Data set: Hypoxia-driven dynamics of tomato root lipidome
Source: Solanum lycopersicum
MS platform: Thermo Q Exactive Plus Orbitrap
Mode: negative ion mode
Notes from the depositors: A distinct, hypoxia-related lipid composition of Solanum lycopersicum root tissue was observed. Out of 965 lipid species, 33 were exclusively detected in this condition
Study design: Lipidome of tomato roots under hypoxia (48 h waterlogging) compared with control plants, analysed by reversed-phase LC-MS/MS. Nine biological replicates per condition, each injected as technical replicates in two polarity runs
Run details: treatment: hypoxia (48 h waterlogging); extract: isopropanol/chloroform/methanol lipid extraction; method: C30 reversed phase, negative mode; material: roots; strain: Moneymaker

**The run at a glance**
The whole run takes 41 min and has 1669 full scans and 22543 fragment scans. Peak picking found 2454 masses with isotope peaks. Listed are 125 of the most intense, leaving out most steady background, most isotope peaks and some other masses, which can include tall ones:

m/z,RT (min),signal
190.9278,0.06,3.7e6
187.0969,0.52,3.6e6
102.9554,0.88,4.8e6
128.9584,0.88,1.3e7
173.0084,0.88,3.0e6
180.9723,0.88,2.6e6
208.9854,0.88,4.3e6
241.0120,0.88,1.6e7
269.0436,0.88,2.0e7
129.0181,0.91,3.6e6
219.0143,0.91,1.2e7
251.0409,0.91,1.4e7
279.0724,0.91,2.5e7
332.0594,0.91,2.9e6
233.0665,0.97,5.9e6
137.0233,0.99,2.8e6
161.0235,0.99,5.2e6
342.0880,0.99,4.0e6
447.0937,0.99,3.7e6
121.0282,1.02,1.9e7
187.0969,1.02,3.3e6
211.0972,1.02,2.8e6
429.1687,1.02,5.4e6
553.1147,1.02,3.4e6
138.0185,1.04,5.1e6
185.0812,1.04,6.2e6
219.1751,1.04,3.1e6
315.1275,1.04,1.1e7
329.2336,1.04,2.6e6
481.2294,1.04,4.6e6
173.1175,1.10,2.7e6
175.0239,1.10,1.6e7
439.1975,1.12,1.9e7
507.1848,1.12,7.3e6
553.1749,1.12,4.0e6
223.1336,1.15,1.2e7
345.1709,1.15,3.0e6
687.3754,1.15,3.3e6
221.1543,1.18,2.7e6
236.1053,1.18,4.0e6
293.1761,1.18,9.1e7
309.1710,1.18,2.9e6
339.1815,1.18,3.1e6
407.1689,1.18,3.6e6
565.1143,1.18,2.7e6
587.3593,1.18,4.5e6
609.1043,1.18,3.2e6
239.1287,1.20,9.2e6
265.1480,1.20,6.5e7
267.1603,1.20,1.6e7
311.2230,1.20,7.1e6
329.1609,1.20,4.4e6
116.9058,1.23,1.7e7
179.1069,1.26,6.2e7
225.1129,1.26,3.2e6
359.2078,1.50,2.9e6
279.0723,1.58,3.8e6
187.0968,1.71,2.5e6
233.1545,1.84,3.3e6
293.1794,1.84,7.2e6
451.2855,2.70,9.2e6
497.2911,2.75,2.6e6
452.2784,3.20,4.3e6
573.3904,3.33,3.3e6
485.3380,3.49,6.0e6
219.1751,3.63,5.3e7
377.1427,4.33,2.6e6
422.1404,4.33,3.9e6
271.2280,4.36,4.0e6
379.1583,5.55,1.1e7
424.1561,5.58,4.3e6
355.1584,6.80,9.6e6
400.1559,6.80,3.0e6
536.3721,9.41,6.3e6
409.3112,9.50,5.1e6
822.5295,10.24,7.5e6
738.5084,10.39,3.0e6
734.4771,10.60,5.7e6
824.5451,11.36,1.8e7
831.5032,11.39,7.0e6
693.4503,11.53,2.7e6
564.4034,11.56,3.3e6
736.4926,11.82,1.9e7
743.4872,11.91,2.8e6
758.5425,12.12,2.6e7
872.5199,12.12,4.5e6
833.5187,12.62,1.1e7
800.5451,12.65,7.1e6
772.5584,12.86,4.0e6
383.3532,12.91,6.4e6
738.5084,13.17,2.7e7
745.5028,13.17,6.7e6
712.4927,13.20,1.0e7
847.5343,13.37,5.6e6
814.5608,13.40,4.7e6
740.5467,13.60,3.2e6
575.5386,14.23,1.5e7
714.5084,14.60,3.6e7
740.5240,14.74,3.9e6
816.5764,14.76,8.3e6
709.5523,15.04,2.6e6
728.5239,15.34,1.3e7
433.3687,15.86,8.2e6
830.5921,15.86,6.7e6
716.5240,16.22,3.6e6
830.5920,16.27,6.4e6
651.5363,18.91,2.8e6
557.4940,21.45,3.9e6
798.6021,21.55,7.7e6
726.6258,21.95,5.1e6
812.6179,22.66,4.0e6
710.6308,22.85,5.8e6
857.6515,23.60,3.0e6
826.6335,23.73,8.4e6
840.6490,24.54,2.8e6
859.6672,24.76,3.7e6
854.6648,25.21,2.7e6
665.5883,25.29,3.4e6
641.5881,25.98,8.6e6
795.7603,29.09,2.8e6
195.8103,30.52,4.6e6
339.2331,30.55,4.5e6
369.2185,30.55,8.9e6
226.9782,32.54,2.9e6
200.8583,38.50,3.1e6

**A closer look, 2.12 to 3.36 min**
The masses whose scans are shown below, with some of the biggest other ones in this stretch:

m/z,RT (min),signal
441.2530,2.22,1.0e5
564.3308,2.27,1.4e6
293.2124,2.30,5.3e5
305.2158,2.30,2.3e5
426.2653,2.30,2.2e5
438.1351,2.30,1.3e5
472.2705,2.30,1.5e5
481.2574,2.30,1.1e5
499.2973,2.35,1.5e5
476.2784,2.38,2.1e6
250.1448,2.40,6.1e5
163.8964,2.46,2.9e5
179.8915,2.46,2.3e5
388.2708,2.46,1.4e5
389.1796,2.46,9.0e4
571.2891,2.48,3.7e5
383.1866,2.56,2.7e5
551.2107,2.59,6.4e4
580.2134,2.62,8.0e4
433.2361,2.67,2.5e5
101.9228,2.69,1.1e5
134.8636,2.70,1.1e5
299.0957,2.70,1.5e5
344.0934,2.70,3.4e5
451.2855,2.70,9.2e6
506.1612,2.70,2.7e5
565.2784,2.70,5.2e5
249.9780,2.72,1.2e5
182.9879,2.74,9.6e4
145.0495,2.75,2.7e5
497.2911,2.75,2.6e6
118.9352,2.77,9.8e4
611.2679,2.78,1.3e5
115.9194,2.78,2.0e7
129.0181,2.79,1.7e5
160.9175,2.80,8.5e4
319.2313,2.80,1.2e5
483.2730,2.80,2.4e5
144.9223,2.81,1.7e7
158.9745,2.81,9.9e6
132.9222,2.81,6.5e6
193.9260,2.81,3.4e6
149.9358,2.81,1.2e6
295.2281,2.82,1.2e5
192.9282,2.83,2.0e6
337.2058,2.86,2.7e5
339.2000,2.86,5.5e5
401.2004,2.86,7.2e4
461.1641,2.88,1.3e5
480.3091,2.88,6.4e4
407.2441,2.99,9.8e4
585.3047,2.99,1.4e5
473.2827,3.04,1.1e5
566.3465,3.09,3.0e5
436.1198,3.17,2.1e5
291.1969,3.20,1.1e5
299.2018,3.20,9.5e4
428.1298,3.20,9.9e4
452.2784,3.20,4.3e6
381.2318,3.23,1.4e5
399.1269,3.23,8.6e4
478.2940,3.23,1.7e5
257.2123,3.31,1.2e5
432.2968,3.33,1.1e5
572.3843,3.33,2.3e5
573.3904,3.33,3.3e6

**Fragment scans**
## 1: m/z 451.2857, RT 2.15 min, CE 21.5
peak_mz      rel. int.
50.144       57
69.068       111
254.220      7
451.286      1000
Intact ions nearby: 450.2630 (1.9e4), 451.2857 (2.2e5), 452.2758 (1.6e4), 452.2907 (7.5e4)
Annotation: Best ion formula, uncertain: C29H39O4-. This ion alone may not settle the call.

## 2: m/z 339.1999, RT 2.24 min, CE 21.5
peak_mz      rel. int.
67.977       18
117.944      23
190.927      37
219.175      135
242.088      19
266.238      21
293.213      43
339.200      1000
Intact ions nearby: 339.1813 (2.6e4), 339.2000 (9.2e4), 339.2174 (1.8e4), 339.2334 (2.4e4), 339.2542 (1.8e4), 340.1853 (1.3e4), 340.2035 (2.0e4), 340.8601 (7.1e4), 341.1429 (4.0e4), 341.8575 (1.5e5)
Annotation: Likely formula C19H32O3S ([M-H]-, ion C19H31O3S-). A better scan would help confirm this.
Peaks: 219.175: C15H23O- loss of C4H8O2S | 293.213: C18H29O3- loss of CH2S | 339.200: precursor

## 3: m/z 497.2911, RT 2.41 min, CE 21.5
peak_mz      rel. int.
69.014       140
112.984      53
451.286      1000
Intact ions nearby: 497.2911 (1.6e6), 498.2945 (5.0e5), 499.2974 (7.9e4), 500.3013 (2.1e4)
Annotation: This mass peaks at the same time as that of scan 1, and together they fit one molecule, C29H40O4, as [M-H]- there and [M+HCOO]- here. So this ion is probably C30H41O6-.
Peaks: 451.286: C29H39O4- loss of CH2O2

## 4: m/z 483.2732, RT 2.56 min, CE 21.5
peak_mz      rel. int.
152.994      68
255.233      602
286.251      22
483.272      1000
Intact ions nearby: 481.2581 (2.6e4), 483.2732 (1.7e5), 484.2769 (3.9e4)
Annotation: Tentatively the lipid LPG 16:0 (C22H45O9P, [M-H]-).
Peaks: 255.233: C16H31O2- | 483.272: precursor

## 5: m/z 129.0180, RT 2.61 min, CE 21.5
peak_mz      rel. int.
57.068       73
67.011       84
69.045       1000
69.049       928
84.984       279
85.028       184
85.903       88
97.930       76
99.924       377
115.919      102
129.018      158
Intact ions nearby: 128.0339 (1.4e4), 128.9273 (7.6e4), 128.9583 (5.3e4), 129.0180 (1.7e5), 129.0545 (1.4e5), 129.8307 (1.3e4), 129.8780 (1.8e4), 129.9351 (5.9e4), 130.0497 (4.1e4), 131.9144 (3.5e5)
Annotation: Likely inorganic or metal-containing ion. A better scan would help confirm this. The spectrum may be mixed.

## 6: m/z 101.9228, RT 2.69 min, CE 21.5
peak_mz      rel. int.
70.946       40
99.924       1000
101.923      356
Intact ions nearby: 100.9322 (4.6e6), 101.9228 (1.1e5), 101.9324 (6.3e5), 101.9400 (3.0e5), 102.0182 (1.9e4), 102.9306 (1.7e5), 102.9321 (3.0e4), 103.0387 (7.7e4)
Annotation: Likely inorganic or metal-containing ion. A better scan would help confirm this. The spectrum may be mixed.

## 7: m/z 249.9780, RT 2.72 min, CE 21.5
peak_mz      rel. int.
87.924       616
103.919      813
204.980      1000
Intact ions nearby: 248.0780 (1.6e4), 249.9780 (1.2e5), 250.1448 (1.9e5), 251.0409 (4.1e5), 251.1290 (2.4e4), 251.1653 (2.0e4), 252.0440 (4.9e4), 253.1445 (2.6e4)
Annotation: Likely inorganic or metal-containing ion. A better scan would help confirm this. The spectrum may be mixed.

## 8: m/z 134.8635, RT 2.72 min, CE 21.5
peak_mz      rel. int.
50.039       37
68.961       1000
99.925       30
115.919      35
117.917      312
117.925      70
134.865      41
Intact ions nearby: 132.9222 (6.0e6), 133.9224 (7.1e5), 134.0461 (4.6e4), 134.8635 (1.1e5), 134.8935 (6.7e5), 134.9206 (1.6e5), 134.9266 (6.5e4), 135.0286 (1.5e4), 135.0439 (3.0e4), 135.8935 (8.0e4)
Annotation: Likely inorganic or metal-containing ion. The spectrum may be mixed.

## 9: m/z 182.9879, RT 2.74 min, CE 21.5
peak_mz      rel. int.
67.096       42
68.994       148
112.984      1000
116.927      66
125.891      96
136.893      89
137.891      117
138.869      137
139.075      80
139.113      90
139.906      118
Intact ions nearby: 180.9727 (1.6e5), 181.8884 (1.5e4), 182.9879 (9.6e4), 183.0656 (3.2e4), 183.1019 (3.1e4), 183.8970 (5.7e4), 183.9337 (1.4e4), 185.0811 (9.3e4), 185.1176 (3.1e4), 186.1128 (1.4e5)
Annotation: Likely inorganic or metal-containing ion.

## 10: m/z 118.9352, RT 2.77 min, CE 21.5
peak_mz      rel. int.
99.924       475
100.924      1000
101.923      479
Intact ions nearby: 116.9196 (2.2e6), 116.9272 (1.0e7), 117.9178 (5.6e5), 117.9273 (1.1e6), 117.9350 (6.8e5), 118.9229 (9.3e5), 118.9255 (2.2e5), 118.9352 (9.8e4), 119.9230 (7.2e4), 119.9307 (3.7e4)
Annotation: Likely inorganic or metal-containing ion. A better scan would help confirm this. The spectrum may be mixed.

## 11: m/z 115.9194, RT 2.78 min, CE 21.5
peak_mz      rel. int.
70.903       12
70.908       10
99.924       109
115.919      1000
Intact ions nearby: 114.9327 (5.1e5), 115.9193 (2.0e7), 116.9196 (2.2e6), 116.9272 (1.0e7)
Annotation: Likely inorganic or metal-containing ion. A better scan would help confirm this.

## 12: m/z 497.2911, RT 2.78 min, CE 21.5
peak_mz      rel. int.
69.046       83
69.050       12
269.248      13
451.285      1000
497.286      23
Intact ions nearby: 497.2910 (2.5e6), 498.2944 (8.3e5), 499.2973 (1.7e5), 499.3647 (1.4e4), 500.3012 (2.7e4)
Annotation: This mass peaks at the same time as that of scan 1, and together they fit one molecule, C29H40O4, as [M-H]- there and [M+HCOO]- here. The ion is then C30H41O6-.
Peaks: 451.285: C29H39O4- loss of CH2O2 | 497.286: precursor

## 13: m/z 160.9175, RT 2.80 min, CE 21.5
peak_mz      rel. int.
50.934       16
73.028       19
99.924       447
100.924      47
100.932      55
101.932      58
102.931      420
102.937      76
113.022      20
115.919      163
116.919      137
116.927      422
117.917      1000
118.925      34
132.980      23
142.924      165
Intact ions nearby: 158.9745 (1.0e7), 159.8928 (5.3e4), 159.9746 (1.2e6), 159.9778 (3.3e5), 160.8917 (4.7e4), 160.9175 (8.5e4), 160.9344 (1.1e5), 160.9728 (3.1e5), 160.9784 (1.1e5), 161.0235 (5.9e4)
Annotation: Likely inorganic or metal-containing ion. The spectrum may be mixed.

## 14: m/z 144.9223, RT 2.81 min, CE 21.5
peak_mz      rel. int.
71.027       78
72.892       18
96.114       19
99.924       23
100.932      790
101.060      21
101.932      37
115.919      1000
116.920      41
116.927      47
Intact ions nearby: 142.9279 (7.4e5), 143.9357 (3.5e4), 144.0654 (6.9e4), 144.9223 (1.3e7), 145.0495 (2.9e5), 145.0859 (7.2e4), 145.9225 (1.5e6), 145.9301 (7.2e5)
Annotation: Likely inorganic or metal-containing ion.

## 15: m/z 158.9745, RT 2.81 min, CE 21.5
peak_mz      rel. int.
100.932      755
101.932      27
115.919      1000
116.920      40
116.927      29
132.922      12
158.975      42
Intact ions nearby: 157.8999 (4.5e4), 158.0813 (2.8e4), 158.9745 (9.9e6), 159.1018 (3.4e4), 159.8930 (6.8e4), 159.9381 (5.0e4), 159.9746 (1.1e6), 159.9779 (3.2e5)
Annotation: Likely inorganic or metal-containing ion.

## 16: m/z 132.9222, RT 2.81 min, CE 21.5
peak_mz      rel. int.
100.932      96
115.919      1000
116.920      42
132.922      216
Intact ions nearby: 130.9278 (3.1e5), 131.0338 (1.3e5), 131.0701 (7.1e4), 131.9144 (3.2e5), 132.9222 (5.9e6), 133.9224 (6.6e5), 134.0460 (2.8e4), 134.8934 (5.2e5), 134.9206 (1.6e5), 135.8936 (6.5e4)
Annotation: Likely inorganic or metal-containing ion. A better scan would help confirm this.

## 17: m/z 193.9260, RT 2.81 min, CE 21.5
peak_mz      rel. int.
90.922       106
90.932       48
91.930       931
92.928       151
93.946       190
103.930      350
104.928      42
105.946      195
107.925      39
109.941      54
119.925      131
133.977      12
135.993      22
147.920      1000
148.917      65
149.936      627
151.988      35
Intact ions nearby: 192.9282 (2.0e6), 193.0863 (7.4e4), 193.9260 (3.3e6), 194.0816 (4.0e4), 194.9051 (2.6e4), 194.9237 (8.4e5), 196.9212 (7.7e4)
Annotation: Likely inorganic or metal-containing ion.

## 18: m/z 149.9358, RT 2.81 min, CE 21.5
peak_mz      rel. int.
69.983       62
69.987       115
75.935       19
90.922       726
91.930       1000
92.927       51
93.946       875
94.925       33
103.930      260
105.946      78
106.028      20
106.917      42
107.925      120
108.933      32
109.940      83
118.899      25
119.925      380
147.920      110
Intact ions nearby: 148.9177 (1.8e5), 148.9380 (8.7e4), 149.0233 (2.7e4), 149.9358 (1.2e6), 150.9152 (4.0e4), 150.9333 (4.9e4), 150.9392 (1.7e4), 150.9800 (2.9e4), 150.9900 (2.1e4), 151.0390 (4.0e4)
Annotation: Likely inorganic or metal-containing ion.

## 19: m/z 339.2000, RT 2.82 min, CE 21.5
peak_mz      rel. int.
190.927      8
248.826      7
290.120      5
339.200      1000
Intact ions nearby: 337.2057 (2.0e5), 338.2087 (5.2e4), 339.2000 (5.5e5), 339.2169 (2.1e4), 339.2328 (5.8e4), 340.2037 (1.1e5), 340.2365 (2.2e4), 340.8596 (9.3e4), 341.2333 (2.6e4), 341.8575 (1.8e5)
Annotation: Best ion formula, uncertain: C19H31O3S-. A better scan would help confirm this.

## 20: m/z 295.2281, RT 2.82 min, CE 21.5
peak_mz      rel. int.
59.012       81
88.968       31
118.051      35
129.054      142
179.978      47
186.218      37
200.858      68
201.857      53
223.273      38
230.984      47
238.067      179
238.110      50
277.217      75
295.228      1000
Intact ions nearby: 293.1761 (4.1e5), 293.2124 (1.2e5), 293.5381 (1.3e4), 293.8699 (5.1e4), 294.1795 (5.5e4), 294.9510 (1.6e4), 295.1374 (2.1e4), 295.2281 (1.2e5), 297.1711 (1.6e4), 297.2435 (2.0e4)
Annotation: Best ion formula, uncertain: C18H31O3-. A better scan would help confirm this.

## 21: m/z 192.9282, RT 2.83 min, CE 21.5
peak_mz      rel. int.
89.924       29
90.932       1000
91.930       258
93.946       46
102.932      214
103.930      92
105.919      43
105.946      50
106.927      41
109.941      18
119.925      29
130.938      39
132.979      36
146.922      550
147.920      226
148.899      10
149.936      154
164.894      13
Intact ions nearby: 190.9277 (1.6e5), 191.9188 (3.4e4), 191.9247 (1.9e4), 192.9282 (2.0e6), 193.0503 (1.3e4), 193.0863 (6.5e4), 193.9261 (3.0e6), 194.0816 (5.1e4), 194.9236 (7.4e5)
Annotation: Likely inorganic or metal-containing ion.

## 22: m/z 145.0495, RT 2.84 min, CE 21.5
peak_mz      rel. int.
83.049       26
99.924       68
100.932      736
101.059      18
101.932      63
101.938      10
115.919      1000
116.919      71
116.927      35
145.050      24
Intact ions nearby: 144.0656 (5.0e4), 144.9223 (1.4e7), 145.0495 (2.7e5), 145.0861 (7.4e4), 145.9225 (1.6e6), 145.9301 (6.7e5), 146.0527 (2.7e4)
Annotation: Likely inorganic or metal-containing ion. The spectrum may be mixed.

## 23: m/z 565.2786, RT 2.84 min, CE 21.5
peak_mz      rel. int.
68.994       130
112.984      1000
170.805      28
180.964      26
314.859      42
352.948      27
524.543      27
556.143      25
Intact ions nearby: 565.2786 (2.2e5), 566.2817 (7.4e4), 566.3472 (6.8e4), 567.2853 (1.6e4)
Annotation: This mass peaks at the same time as that of scan 1, and the two masses fit one molecule, C29H40O4, as [M-H]- there and [M+CF3COO]- here. Without that clue: Best ion formula, uncertain: C31H42NaO8-. This ion alone may not settle the call.

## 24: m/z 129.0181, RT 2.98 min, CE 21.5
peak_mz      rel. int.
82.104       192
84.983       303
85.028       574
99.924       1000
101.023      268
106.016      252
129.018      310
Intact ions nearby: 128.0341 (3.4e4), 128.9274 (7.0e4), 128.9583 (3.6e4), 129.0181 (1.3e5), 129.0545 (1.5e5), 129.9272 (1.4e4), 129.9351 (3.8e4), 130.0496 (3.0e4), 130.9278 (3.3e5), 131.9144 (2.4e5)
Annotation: Likely inorganic or metal-containing ion. The spectrum may be mixed.

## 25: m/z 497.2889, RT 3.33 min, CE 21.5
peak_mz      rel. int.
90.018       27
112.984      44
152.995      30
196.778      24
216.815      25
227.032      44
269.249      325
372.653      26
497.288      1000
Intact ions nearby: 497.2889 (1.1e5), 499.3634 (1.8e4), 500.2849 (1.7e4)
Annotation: This mass peaks at the same time as that of scan 1, and together they fit one molecule, C29H40O4, as [M-H]- there and [M+HCOO]- here. From this scan alone: [M-H]- of LPG 17:0, C23H47O9P (rule-based lipid annotation). Branching and the place of the chain on the backbone are not determined.
Peaks: 227.032: C6H12O7P- | 269.249: C17H33O2- | 497.288: precursor

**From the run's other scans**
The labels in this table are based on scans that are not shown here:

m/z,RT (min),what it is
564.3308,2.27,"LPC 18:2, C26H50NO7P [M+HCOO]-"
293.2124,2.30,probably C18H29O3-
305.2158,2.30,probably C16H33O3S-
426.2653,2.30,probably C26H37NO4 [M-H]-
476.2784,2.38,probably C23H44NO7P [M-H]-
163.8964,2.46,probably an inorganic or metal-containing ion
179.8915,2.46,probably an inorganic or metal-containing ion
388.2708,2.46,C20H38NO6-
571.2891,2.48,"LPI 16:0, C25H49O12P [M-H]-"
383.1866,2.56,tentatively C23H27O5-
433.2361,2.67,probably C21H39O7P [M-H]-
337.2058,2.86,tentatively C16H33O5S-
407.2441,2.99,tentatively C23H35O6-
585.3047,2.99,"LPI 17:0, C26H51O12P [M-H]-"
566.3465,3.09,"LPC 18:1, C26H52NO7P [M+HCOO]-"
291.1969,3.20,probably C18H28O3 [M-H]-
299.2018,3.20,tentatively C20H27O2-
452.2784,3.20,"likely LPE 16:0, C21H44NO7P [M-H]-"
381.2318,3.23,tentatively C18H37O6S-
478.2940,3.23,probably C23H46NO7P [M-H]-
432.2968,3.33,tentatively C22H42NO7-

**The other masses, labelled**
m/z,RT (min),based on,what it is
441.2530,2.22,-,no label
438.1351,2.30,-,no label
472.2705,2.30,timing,probably [M+HCOO]- of the molecule that gives 426.2653 (C26H37NO4)
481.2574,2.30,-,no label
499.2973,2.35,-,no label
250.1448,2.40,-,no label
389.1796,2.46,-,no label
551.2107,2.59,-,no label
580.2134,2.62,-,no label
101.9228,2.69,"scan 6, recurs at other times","probably an inorganic or metal-containing ion (perhaps background, or a peak's tail)"
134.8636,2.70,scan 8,probably an inorganic or metal-containing ion
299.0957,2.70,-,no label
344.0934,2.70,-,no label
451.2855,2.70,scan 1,tentatively C29H39O4-
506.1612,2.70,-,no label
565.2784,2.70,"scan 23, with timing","tentatively C31H42NaO8-, though it may just be [M-H+HCOONa]- of the molecule that gives 497.2911 (LPG 17:0)"
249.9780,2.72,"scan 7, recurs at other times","probably an inorganic or metal-containing ion (perhaps background, or a peak's tail)"
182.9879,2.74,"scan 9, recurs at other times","probably an inorganic or metal-containing ion (perhaps background, or a peak's tail)"
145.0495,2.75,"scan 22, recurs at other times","probably an inorganic or metal-containing ion (perhaps background, or a peak's tail)"
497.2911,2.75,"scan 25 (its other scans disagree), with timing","LPG 17:0, C23H47O9P [M-H]-, though it may just be [M+HCOO]- of the molecule that gives 451.2855 (tentatively C29H40O4)"
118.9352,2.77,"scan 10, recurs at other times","probably an inorganic or metal-containing ion (perhaps background, or a peak's tail)"
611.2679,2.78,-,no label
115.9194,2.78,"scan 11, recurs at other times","probably an inorganic or metal-containing ion (perhaps background, or a peak's tail)"
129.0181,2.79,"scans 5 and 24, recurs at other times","probably an inorganic or metal-containing ion (perhaps background, or a peak's tail)"
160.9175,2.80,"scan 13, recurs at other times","probably an inorganic or metal-containing ion (perhaps background, or a peak's tail)"
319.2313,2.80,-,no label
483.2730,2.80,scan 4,"tentatively LPG 16:0, C22H45O9P [M-H]-"
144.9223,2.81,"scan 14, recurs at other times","probably an inorganic or metal-containing ion (perhaps background, or a peak's tail)"
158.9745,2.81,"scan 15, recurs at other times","probably an inorganic or metal-containing ion (perhaps background, or a peak's tail)"
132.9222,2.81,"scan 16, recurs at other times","probably an inorganic or metal-containing ion (perhaps background, or a peak's tail)"
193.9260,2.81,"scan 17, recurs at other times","probably an inorganic or metal-containing ion (perhaps background, or a peak's tail)"
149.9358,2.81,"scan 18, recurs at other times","probably an inorganic or metal-containing ion (perhaps background, or a peak's tail)"
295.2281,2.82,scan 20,tentatively C18H31O3-
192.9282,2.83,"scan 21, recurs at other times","probably an inorganic or metal-containing ion (perhaps background, or a peak's tail)"
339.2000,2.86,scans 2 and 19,probably C19H32O3S [M-H]-
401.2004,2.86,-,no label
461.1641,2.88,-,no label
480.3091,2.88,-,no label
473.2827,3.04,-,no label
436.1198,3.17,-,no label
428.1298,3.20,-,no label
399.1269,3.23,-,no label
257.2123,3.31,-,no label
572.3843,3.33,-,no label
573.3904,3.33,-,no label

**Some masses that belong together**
- At 2.30 min, 2 masses probably come from one molecule, C26H37NO4: 426.2653 [M-H]- and 472.2705 [M+HCOO]-.